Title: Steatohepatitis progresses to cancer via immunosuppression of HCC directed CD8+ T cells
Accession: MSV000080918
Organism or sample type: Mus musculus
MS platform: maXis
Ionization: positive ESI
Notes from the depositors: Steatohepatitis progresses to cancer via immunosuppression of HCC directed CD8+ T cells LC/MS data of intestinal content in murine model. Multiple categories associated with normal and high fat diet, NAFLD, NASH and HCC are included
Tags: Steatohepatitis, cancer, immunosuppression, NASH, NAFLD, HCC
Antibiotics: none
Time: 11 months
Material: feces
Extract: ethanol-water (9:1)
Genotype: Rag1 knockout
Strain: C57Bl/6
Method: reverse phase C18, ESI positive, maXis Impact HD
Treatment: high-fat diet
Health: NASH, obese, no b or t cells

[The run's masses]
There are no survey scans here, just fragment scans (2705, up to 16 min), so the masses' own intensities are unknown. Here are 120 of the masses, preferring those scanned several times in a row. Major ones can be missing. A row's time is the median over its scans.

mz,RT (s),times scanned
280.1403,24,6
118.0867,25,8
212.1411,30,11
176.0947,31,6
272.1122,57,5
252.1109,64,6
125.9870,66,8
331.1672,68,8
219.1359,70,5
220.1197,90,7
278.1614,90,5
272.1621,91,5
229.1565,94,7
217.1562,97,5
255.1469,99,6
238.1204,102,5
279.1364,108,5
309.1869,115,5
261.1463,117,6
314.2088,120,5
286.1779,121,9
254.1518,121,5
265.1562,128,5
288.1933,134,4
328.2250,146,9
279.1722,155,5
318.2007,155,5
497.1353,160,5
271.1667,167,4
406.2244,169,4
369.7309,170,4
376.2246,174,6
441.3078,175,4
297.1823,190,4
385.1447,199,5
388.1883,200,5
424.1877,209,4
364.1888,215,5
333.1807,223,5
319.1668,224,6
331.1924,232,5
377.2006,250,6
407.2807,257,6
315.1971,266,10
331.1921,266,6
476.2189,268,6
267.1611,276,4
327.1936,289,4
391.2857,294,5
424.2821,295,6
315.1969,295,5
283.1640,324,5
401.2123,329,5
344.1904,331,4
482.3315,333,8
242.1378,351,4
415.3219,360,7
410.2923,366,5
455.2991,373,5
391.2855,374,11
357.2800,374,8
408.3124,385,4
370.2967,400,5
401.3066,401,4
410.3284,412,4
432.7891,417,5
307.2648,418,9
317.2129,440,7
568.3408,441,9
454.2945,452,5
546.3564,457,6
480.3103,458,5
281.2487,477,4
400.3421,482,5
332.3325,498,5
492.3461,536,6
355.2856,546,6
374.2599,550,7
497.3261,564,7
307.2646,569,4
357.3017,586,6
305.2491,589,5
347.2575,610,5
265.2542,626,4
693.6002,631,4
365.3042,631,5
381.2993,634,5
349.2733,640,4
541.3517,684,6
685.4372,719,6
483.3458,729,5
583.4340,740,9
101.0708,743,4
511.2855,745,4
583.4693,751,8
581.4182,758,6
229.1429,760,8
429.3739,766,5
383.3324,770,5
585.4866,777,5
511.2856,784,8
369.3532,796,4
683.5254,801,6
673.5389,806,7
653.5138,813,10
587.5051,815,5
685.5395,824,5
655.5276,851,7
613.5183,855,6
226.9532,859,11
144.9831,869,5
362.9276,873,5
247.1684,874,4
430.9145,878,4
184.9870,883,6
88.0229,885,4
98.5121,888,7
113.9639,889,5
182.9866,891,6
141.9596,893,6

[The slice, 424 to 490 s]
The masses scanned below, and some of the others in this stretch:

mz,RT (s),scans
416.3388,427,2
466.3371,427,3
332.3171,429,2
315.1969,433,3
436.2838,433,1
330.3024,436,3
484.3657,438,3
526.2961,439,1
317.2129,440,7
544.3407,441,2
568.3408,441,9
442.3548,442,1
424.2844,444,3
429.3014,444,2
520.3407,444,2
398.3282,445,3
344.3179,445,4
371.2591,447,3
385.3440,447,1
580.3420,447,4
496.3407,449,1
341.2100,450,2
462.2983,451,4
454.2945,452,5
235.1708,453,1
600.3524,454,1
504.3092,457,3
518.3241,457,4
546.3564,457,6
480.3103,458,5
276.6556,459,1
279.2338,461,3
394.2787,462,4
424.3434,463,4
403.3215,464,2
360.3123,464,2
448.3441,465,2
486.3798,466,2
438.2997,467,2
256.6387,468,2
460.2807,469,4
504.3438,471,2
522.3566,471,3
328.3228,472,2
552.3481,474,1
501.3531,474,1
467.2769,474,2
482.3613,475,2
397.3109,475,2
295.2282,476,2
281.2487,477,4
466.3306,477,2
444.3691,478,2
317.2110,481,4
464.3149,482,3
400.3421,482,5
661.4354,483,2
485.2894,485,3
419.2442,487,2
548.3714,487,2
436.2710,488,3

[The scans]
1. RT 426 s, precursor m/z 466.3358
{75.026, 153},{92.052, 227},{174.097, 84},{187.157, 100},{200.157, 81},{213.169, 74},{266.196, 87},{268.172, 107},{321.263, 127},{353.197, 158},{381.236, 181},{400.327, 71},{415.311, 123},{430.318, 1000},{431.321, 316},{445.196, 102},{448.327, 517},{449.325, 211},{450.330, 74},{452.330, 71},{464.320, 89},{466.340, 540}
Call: Ion formula C27H48NO3S+; adduct and structure open. Class: Steroids and steroid derivatives.
Structure candidates for C27H47NO3S [M+H]+, most likely first:
- CSCCNC(=O)CCC(C)C1CCC2C3C(O)CC4CC(O)CCC4(C)C3CCC12C 22%
- CSCCNC(=O)CCC(C)C1CCC2C3CCC4CC(O)CCC4(C)C3CC(O)C12C 15%
- other 63%
Peak assignments:
- 466.340 precursor
- 448.327 C27H46NO2S+
- 430.318 C27H44NOS+
- 400.327 C23H46NO2S+
- 381.236 C21H35NO3S+•
- 321.263 C21H37S+
- 266.196 C16H28NS+
- 213.169 C13H25S+
- 174.097 C8H16NOS+
- 92.052 C3H10NS+
- 75.026 C3H7S+

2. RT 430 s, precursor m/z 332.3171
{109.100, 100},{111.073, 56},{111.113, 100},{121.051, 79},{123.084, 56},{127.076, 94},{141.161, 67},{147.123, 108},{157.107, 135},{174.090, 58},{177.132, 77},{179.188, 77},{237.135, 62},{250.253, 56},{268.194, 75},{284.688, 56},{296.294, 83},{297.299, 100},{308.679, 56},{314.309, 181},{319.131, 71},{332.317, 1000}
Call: Tentative composition C19H42NO3+. This scan alone may not settle the call.

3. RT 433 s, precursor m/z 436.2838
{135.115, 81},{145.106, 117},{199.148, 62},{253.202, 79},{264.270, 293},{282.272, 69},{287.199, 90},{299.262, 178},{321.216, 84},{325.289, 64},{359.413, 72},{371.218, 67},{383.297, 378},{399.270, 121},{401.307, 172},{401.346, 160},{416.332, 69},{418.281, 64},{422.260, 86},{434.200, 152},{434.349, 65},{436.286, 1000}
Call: Ion formula C21H43NO6P+; adduct and structure open. This scan alone may not settle the call.

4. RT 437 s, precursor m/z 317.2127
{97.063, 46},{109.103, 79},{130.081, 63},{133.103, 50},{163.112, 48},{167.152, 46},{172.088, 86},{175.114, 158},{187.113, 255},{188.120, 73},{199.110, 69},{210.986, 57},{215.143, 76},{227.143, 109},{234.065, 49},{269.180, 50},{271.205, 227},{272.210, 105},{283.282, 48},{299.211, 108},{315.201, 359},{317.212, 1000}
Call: Ion formula C20H29O3+; adduct and structure open.

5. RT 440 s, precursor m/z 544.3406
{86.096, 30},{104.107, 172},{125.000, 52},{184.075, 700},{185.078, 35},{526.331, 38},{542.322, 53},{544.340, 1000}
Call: LPC 20:4, C28H50NO7P, [M+H]+; lysophosphatidylcholine by its class-specific fragments. Double-bond position and branching are not determined.
Peak assignments:
- 544.340 precursor
- 526.331 C28H49NO6P+
- 184.075 C5H15NO4P+
- 125.000 C2H6O4P+
- 104.107 C5H14NO+
- 86.096 C5H12N+

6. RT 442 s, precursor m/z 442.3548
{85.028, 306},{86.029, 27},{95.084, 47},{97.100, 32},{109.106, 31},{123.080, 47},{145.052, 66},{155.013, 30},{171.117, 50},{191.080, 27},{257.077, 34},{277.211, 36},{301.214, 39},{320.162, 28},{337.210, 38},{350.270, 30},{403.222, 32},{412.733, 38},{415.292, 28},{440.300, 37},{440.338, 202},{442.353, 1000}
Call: Tentative composition C25H48NO5+.

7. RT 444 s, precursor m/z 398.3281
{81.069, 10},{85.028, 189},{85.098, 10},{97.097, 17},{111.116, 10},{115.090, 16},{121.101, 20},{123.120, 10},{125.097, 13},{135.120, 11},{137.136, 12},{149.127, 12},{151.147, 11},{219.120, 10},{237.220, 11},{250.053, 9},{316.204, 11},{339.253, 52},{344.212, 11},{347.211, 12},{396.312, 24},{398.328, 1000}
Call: Ion formula C23H44NO4+; adduct and structure open. Class: Fatty Acyls.
Peak assignments:
- 398.328 precursor
- 125.097 C8H13O+
- 121.101 C9H13+
- 85.028 C4H5O2+

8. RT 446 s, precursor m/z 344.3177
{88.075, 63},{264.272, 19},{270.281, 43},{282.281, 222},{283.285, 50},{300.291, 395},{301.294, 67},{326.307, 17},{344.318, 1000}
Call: Likely formula C20H41NO3 ([M+H]+, ion C20H42NO3+).
Structure candidates for C20H41NO3 [M+H]+, most likely first:
- 4-(hydroxymethyl)-2-methyl-6-tetradecyl-1,3-oxazinan-5-ol, CCCCCCCCCCCCCCC1OC(C)NC(CO)C1O 10%
- other 90%
Peak assignments:
- 344.318 precursor
- 326.307 C20H40NO2+
- 300.291 C18H38NO2+
- 282.281 C18H36NO+
- 270.281 C17H36NO+
- 88.075 C4H10NO+

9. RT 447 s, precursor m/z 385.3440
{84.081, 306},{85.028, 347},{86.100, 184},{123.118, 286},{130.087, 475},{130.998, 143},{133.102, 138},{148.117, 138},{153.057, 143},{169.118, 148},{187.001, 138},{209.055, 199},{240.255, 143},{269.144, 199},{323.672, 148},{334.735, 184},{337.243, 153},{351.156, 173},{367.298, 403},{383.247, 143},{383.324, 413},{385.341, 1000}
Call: Small ions: 133.102 C10H13+, 123.118 C9H15+, 85.028 C4H5O2+, 84.081 C5H10N+. No confident formula. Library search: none.

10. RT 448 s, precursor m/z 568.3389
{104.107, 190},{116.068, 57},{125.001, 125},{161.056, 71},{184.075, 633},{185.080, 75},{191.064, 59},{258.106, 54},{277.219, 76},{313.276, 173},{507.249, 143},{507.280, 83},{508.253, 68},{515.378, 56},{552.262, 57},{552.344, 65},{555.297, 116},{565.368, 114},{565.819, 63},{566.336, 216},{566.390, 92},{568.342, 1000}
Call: Ion formula C28H52NNaO7P+; adduct and structure open. Class: Glycerophospholipids. Another ion of the same compound would help confirm this.
Peak assignments:
- 568.342 precursor
- 313.276 C19H37O3+
- 277.219 C18H29O2+
- 104.107 C5H14NO+

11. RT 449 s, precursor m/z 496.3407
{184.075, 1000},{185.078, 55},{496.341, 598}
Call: Ion formula C24H51NO7P+; adduct and structure open. Class: Glycerophospholipids.
Peak assignments:
- 496.341 precursor
- 184.075 C5H15NO4P+

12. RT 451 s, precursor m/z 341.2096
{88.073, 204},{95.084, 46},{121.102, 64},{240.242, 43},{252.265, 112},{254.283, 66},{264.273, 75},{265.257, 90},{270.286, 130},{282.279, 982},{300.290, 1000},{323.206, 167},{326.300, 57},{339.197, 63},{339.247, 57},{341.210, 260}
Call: Tentative composition C20H30NaO3+. The call may need more than this one scan. Much of the strong signal is not assigned to this ion.

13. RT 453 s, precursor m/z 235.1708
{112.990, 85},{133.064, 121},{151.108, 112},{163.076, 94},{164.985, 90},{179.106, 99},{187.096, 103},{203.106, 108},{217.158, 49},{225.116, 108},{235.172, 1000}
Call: Tentative composition C15H23O2+. This scan alone may not settle the call.

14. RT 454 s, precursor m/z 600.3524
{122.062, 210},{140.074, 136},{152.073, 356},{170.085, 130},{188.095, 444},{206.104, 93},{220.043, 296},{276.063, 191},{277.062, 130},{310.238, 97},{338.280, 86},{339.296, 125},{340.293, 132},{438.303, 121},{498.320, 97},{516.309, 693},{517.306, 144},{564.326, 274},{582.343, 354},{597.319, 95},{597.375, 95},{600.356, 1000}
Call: Mass differences fit H2O to 582.343. No confident formula. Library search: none.

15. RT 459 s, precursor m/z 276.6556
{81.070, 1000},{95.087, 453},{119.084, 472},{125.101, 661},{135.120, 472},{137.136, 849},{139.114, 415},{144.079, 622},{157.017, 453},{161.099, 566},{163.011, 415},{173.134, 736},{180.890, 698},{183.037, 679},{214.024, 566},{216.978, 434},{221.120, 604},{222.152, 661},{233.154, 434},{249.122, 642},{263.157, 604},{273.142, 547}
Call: No confident formula. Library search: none.

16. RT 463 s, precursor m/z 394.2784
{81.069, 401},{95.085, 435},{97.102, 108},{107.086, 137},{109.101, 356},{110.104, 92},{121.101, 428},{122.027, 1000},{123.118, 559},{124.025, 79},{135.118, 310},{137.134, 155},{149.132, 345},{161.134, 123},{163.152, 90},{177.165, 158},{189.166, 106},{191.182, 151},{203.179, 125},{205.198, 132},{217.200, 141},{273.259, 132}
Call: Likely formula C23H39NO2S ([M+H]+, ion C23H40NO2S+). Class: Prenol lipids.
Structure candidates for C23H39NO2S [M+H]+, most likely first:
- S-geranylgeranyl-cysteine, CC(C)=CCCC(C)=CCCC(C)=CCCC(C)=CCSCC(N)C(=O)O 45%
- CC(C)=CCCC(C)=CCC(C=C(C)CCC=C(C)C)SCC(N)C(=O)O 6%
- CC(C)=CCCC(C)=CCCC(C)=CCCC(C)=CCNC(CS)C(=O)O 6%
- other 43%
Peak assignments:
- 273.259 C20H33+
- 217.200 C13H29S+
- 177.165 C13H21+
- 161.134 C12H17+
- 137.134 C10H17+
- 135.118 C10H15+
- 123.118 C9H15+
- 122.027 C3H8NO2S+
- 121.101 C9H13+
- 109.101 C8H13+
- 107.086 C8H11+
- 97.102 C7H13+
- 95.085 C7H11+
- 81.069 C6H9+

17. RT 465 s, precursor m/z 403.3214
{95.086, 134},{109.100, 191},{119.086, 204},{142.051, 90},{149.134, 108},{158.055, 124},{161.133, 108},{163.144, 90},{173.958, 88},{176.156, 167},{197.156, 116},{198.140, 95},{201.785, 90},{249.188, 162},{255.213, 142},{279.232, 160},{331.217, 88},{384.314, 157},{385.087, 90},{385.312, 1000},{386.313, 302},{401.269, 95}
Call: Ion formula C26H43O3+; adduct and structure open.
Peak assignments:
- 385.312 C26H41O2+
- 279.232 C18H31O2+
- 255.213 C19H27+
- 197.156 C12H21O2+
- 176.156 C13H20+•
- 161.133 C12H17+
- 149.134 C11H17+
- 119.086 C9H11+
- 95.086 C7H11+

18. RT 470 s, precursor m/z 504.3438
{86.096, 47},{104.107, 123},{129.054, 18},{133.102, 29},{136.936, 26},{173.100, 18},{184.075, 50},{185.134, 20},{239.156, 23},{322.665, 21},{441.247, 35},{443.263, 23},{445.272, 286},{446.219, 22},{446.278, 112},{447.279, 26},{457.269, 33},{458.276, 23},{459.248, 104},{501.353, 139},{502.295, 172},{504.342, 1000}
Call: Tentatively the lipid LPC O-16:0 (C24H52NO6P, [M+Na]+).
Peak assignments:
- 504.342 precursor
- 445.272 C21H43NaO6P+
- 185.134 C14H17+
- 133.102 C10H13+
- 129.054 C4H10NaO3+
- 104.107 C5H14NO+

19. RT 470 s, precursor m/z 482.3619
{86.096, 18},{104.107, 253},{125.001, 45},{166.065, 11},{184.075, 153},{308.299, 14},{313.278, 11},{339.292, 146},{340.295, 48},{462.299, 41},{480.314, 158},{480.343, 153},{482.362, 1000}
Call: Elutes with scan 18, and the two masses fit one molecule, C24H52NO6P, as [M+Na]+ there and [M+H]+ here. Likely the lipid LPC O-16:0 (C24H52NO6P, [M+H]+).
Peak assignments:
- 482.362 precursor
- 339.292 C21H39O3+
- 184.075 C5H15NO4P+
- 125.001 C2H6O4P+
- 104.107 C5H14NO+

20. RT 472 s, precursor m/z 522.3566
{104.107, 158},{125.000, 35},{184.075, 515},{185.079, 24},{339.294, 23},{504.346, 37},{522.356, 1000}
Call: Fragments are those of a lysophosphatidylcholine. Mass fits LPC 18:1, C26H52NO7P, as [M+H]+.
Peak assignments:
- 522.356 precursor
- 504.346 C26H51NO6P+
- 184.075 C5H15NO4P+
- 125.000 C2H6O4P+
- 104.107 C5H14NO+

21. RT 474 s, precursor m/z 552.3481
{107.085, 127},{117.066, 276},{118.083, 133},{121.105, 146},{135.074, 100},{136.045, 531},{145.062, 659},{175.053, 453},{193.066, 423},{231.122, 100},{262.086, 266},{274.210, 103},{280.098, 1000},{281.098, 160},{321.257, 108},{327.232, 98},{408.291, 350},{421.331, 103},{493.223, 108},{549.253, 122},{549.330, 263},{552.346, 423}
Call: Small ions: 117.066 C4H9N2O2+. No confident formula. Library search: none.

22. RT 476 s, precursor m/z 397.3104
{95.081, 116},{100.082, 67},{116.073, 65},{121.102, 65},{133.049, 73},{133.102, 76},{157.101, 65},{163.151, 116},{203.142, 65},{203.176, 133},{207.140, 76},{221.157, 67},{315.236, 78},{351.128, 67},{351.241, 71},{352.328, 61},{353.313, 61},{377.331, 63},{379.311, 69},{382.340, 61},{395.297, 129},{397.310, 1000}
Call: Tentative composition C27H41O2+. This scan alone may not settle the call.

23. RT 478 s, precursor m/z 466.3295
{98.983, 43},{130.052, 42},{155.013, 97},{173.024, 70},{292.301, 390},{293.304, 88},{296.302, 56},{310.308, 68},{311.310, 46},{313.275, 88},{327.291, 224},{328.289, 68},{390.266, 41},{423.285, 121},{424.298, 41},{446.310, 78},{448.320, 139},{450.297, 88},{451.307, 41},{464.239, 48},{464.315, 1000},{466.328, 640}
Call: Mass differences fit H2O to 448.320. Ranked ion formulas (unconfirmed): C23H49NO6P+ 0.63; C25H44N3O5+ 0.37. If right, neutral C23H48NO6P, [M+H]+. Assuming C23H49NO6P+: fragments: 448.320 C23H47NO5P+, 327.291 C20H39O3+, 313.275 C19H37O3+, 292.301 C20H38N+. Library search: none.

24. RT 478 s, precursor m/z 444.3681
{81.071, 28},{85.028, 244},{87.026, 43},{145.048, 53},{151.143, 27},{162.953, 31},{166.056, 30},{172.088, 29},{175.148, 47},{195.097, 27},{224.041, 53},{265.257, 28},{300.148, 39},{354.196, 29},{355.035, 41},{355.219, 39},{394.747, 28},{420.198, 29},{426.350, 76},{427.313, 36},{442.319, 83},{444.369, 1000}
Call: Tentative composition C25H50NO5+. This scan alone may not settle the call.

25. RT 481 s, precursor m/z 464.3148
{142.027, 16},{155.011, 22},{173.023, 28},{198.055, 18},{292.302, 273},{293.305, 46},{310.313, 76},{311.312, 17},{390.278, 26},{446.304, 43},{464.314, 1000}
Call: Likely formula C23H46NO6P ([M+H]+, ion C23H47NO6P+). Class: Glycerophospholipids.
Structure candidates for C23H46NO6P [M+H]+, most likely first:
- CCCCCC=CCC=CCCCCCCCCNCCOP(=O)(O)OCC(O)CO (in silico) 14%
- other 86%
Peak assignments:
- 464.314 precursor
- 446.304 C23H45NO5P+
- 390.278 C20H41NO4P+
- 310.313 C20H40NO+
- 292.302 C20H38N+
- 173.023 C3H10O6P+
- 155.011 C3H8O5P+
- 142.027 C2H9NO4P+

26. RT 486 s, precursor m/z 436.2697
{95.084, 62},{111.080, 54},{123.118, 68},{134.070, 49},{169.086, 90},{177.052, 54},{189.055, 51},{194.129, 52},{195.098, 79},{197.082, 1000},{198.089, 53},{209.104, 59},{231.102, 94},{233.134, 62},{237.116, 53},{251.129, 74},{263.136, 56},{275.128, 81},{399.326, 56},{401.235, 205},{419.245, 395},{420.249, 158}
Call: Ion formula C24H38NO6+; adduct and structure open.
Structure candidates for C24H34O6 [M+NH4]+, most likely first:
- Mexrenoic acid, COC(=O)C1CC2=CC(=O)CCC2(C)C2CCC3(C)C(CCC3(O)CCC(=O)O)C12 25%
- other 75%
Peak assignments:
- 419.245 C24H35O6+
- 401.235 C24H33O5+
- 275.128 C16H19O4+
- 251.129 C14H19O4+
- 233.134 C18H17+
- 231.102 C14H15O3+
- 197.082 C10H13O4+
- 189.055 C11H9O3+
- 169.086 C9H13O3+
- 123.118 C9H15+
- 111.080 C7H11O+

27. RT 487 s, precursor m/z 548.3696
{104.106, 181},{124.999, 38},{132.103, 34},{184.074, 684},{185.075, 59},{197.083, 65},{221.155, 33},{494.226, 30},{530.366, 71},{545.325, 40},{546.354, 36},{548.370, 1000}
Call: Level 3: LPC 20:2 | C28H54NO7P | [M+H]+.
Peak assignments:
- 548.370 precursor
- 530.366 C28H53NO6P+
- 221.155 C14H21O2+
- 197.083 C10H13O4+
- 184.074 C5H15NO4P+
- 132.103 C6H14NO2+

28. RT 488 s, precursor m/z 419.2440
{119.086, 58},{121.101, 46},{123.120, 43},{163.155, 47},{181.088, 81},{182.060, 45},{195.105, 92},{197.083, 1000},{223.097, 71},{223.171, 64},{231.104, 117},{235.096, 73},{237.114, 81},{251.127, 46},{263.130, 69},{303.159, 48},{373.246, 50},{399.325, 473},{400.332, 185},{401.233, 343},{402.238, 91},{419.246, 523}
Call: Ion formula C24H35O6+; adduct and structure open. Class: Prenol lipids.
Peak assignments:
- 419.246 precursor
- 401.233 C24H33O5+
- 303.159 C18H23O4+
- 263.130 C15H19O4+
- 237.114 C13H17O4+
- 231.104 C14H15O3+
- 223.171 C14H23O2+
- 223.097 C12H15O4+
- 197.083 C10H13O4+
- 181.088 C10H13O3+
- 119.086 C9H11+

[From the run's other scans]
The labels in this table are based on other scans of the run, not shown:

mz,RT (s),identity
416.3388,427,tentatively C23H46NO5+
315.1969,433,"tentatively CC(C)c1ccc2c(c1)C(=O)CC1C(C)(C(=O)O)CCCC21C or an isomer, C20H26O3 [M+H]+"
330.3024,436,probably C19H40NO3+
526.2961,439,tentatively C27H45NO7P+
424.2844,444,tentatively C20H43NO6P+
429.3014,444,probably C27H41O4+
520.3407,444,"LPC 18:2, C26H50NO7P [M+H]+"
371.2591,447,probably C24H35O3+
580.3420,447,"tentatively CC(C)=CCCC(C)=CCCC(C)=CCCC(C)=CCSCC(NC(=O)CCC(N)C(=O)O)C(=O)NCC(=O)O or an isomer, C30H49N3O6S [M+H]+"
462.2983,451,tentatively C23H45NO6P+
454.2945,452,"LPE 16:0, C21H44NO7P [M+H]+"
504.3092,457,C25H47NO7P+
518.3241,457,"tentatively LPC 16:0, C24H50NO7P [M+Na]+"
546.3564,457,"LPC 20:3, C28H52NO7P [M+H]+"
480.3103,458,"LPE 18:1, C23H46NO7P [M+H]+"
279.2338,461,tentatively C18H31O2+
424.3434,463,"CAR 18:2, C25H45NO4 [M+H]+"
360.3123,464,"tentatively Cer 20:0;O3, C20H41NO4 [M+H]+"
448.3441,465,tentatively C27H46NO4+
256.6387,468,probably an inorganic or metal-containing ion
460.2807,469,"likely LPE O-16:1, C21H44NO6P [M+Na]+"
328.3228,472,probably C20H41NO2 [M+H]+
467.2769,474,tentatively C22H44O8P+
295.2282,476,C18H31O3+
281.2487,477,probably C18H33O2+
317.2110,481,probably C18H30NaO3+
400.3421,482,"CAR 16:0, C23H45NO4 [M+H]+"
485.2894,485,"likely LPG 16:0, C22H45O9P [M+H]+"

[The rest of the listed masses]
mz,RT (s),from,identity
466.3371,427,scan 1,C27H48NO3S+
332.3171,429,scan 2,tentatively C19H42NO3+
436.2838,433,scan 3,probably C21H43NO6P+
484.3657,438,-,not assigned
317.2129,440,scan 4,probably C20H29O3+
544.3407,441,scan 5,"LPC 20:4, C28H50NO7P [M+H]+"
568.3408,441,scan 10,probably C28H52NNaO7P+
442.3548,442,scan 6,tentatively C25H48NO5+
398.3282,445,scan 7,C23H44NO4+
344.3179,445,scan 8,probably C20H41NO3 [M+H]+
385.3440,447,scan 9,not assigned
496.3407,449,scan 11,C24H51NO7P+
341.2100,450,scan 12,tentatively C20H30NaO3+ (the spectrum may be mixed)
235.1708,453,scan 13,tentatively C15H23O2+
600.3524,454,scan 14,not assigned
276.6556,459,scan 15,not assigned
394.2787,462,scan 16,probably C23H39NO2S [M+H]+
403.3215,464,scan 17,C26H43O3+
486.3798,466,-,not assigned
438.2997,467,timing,probably [M+H]+ of the molecule that gives 460.2807 (likely LPE O-16:1)
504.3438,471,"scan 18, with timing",probably [M+Na]+ of the molecule that gives 482.3613 (likely LPC O-16:0)
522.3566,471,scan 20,"LPC 18:1, C26H52NO7P [M+H]+"
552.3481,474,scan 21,not assigned
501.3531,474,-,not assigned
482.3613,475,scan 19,"likely LPC O-16:0, C24H52NO6P [M+H]+"
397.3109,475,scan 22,tentatively C27H41O2+
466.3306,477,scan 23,not assigned
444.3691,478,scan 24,tentatively C25H50NO5+
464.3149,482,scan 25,probably C23H46NO6P [M+H]+
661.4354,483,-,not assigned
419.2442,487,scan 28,C24H35O6+
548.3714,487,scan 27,"LPC 20:2, C28H54NO7P [M+H]+"
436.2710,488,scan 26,C24H38NO6+

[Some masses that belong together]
- At 469 s, 2 masses probably come from one molecule, likely LPE O-16:1 (C21H44NO6P): 460.2807 [M+Na]+ and 438.2997 [M+H]+.
- At 475 s, 2 masses probably come from one molecule, likely LPC O-16:0 (C24H52NO6P): 482.3613 [M+H]+ and 504.3438 [M+Na]+.